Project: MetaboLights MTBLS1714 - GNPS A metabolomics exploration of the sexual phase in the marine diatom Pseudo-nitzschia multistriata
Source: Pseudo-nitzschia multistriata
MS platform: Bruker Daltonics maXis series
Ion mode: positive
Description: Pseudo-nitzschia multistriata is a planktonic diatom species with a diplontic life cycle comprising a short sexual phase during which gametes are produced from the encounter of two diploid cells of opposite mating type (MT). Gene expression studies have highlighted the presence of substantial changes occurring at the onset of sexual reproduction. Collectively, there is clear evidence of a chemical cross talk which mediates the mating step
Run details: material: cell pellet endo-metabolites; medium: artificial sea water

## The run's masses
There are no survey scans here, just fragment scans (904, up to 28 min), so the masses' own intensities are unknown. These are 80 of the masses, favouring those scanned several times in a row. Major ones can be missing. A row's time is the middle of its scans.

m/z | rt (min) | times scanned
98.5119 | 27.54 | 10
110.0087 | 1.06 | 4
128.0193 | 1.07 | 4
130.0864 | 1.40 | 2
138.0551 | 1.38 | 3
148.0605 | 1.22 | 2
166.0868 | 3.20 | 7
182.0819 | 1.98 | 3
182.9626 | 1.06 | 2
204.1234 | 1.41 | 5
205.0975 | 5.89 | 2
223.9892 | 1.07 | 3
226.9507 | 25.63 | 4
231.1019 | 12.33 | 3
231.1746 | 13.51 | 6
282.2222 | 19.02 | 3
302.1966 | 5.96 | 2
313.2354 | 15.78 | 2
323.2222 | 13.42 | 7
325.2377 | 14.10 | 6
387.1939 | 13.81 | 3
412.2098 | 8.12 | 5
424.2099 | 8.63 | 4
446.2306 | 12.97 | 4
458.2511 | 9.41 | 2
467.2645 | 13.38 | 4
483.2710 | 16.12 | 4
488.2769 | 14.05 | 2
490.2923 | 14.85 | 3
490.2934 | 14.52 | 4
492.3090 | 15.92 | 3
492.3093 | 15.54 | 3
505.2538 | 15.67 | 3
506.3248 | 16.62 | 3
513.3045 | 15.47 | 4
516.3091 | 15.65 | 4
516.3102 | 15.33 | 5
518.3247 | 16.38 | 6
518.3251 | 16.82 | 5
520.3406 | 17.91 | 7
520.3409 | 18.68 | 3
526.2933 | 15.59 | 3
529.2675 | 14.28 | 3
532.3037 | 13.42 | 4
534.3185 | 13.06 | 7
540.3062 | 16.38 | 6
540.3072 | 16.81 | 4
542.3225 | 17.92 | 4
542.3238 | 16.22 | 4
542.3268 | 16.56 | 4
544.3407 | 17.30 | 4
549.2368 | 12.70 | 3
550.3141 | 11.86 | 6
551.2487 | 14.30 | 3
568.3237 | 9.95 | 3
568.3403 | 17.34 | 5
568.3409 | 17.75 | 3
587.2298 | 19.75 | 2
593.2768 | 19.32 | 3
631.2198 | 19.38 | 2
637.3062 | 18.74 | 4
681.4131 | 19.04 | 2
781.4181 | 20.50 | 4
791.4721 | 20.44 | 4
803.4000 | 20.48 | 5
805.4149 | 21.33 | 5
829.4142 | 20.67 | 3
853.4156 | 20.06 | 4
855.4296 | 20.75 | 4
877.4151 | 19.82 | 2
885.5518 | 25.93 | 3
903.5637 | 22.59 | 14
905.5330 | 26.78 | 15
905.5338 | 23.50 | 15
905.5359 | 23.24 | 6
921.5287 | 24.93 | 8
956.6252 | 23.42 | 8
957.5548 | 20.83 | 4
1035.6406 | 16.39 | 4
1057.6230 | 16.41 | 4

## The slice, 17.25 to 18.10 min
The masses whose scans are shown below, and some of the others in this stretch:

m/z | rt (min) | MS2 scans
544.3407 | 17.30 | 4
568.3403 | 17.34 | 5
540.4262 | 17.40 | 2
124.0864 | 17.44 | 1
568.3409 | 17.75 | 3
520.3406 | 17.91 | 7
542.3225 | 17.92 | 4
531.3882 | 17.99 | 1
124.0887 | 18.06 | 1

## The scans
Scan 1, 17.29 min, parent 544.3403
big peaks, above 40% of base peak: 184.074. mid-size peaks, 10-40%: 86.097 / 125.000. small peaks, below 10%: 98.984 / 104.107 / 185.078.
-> lysophosphatidylcholine; LPC 20:4; C28H50NO7P; [M+H]+.
Assigned peaks: 184.074: C5H15NO4P+ | 125.000: C2H6O4P+ | 86.097: C5H12N+

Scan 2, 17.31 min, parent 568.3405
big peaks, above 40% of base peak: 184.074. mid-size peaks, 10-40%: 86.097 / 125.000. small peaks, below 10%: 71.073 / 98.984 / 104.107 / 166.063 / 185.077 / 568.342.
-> [M+H]+ of LPC 22:6, C30H50NO7P; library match, given at the level the spectrum supports. Class: lysophosphatidylcholine.
Assigned peaks: 568.342: C30H51NO7P+ (precursor) | 184.074: C5H15NO4P+ | 166.063: C5H13NO3P+ | 125.000: C2H6O4P+ | 104.107: C5H14NO+ | 98.984: H4O4P+ | 86.097: C5H12N+

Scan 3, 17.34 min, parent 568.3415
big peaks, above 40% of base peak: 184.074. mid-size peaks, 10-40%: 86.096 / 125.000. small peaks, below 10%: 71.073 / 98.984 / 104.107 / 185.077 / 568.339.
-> Lipid LPC 22:6 (C30H50NO7P, [M+H]+), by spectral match. Class: lysophosphatidylcholine.
Assigned peaks: 568.339: C30H51NO7P+ (precursor) | 184.074: C5H15NO4P+ | 125.000: C2H6O4P+ | 104.107: C5H14NO+ | 98.984: H4O4P+ | 86.096: C5H12N+

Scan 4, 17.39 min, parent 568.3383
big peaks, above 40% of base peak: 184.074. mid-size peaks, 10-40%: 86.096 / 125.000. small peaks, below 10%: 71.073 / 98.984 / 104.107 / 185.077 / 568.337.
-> LPC 22:6, C30H50NO7P, [M+H]+ (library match). Compound class: lysophosphatidylcholine.
Assigned peaks: 568.337: C30H51NO7P+ (precursor) | 184.074: C5H15NO4P+ | 125.000: C2H6O4P+ | 104.107: C5H14NO+ | 98.984: H4O4P+ | 86.096: C5H12N+

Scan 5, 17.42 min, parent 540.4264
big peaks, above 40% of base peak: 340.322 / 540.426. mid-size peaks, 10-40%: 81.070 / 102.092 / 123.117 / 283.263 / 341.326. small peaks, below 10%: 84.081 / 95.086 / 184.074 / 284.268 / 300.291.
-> Composition C31H58NO6+; not identified further. Estimated probability 0.96. Class: Fatty Acyls.
Assigned peaks: 540.426: C31H58NO6+ (precursor) | 340.322: C21H42NO2+ | 300.291: C18H38NO2+ | 283.263: C18H35O2+ | 123.117: C9H15+ | 102.092: C5H12NO+ | 95.086: C7H11+ | 84.081: C5H10N+ | 81.070: C6H9+

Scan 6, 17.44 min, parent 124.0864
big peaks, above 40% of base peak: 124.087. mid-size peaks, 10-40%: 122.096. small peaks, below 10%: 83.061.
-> Tentative composition C6H10N3+.

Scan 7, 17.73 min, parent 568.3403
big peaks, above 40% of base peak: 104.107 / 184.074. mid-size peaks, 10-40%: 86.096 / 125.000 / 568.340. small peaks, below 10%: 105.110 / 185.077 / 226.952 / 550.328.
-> lysophosphatidylcholine; LPC 22:6; C30H50NO7P; [M+H]+.
Assigned peaks: 568.340: C30H51NO7P+ (precursor) | 550.328: C30H49NO6P+ | 184.074: C5H15NO4P+ | 125.000: C2H6O4P+ | 104.107: C5H14NO+ | 86.096: C5H12N+

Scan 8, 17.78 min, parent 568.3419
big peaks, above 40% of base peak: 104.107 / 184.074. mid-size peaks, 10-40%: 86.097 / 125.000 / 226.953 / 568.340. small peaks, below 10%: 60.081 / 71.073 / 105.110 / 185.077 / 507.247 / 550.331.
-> Fragments are those of a lysophosphatidylcholine. Mass fits LPC 22:6, C30H50NO7P, as [M+H]+.
Assigned peaks: 568.340: C30H51NO7P+ (precursor) | 550.331: C30H49NO6P+ | 184.074: C5H15NO4P+ | 125.000: C2H6O4P+ | 104.107: C5H14NO+ | 86.097: C5H12N+ | 60.081: C3H10N+

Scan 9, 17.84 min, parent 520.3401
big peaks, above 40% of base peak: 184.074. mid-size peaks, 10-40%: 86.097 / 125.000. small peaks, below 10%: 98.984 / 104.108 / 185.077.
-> Level 3: LPC 18:2 | C26H50NO7P | [M+H]+.
Assigned peaks: 184.074: C5H15NO4P+ | 125.000: C2H6O4P+ | 86.097: C5H12N+

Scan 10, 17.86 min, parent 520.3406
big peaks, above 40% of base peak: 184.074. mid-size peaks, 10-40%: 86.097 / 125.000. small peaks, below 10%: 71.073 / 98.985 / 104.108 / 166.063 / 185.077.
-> [M+H]+ of LPC 18:2, C26H50NO7P; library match, given at the level the spectrum supports. Class: lysophosphatidylcholine.
Assigned peaks: 184.074: C5H15NO4P+ | 166.063: C5H13NO3P+ | 125.000: C2H6O4P+ | 104.108: C5H14NO+ | 98.985: H4O4P+ | 86.097: C5H12N+

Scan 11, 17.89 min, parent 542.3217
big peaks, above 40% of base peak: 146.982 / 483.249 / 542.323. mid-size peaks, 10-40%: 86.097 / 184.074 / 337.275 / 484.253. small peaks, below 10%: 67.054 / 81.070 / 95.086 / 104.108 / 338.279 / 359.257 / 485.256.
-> Appears at about the same time as scan 9, and together they fit one molecule, C26H50NO7P, as [M+H]+ there and [M+Na]+ here. That would make the ion C26H50NNaO7P+.
Assigned peaks: 542.323: C26H50NNaO7P+ (precursor) | 483.249: C23H41NaO7P+ | 337.275: C21H37O3+ | 146.982: C2H5NaO4P+ | 104.108: C5H14NO+ | 95.086: C7H11+ | 86.097: C5H12N+ | 81.070: C6H9+ | 67.054: C5H7+

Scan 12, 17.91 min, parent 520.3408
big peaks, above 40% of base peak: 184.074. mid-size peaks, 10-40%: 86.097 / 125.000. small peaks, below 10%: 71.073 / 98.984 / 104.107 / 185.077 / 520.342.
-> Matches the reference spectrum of LPC 18:2: C26H50NO7P, ion [M+H]+. Belongs to lysophosphatidylcholine.
Assigned peaks: 520.342: C26H51NO7P+ (precursor) | 184.074: C5H15NO4P+ | 125.000: C2H6O4P+ | 104.107: C5H14NO+ | 98.984: H4O4P+ | 86.097: C5H12N+

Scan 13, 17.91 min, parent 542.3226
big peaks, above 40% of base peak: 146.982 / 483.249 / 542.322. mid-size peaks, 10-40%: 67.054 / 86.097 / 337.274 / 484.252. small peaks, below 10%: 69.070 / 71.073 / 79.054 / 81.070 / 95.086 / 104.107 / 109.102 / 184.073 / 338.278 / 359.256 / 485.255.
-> Comes out with scan 9, and the two masses fit one molecule, C26H50NO7P, as [M+H]+ there and [M+Na]+ here. The ion is then C26H50NNaO7P+.
Assigned peaks: 542.322: C26H50NNaO7P+ (precursor) | 483.249: C23H41NaO7P+ | 359.256: C21H36NaO3+ | 337.274: C21H37O3+ | 146.982: C2H5NaO4P+ | 95.086: C7H11+ | 86.097: C5H12N+ | 81.070: C6H9+ | 79.054: C6H7+ | 67.054: C5H7+

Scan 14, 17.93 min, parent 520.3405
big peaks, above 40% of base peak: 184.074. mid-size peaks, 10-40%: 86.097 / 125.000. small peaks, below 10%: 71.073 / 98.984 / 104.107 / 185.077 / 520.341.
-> Likely the lipid LPC 18:2 (C26H50NO7P, [M+H]+). Estimated probability 0.84.
Assigned peaks: 520.341: C26H51NO7P+ (precursor) | 184.074: C5H15NO4P+ | 125.000: C2H6O4P+ | 86.097: C5H12N+

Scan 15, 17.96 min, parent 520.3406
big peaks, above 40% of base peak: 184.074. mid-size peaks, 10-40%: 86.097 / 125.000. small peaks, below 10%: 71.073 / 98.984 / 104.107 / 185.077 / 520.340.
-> LPC 18:2, C26H50NO7P, [M+H]+ (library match). (lysophosphatidylcholine).
Assigned peaks: 520.340: C26H51NO7P+ (precursor) | 184.074: C5H15NO4P+ | 125.000: C2H6O4P+ | 104.107: C5H14NO+ | 98.984: H4O4P+ | 86.097: C5H12N+

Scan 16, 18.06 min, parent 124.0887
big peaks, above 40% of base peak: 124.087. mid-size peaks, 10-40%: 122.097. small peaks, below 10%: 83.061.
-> Tentative composition C6H10N3+.

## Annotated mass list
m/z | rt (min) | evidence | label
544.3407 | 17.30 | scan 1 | LPC 20:4, C28H50NO7P [M+H]+
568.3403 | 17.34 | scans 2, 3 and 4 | putatively LPC 22:6, C30H50NO7P [M+H]+
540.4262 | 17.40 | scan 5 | C31H58NO6+
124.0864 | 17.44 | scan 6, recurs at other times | tentatively C6H10N3+ (perhaps background, or a peak's tail)
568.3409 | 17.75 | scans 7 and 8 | LPC 22:6, C30H50NO7P [M+H]+
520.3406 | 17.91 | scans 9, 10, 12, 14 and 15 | LPC 18:2, C26H50NO7P [M+H]+
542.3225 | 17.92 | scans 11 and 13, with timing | probably [M+Na]+ of the molecule that gives 520.3406 (LPC 18:2)
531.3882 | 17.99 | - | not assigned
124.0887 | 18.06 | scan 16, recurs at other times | tentatively C6H10N3+ (perhaps background, or a peak's tail)

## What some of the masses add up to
- At 17.91 min, 2 masses probably come from one molecule, LPC 18:2 (C26H50NO7P): 520.3406 [M+H]+ and 542.3225 [M+Na]+.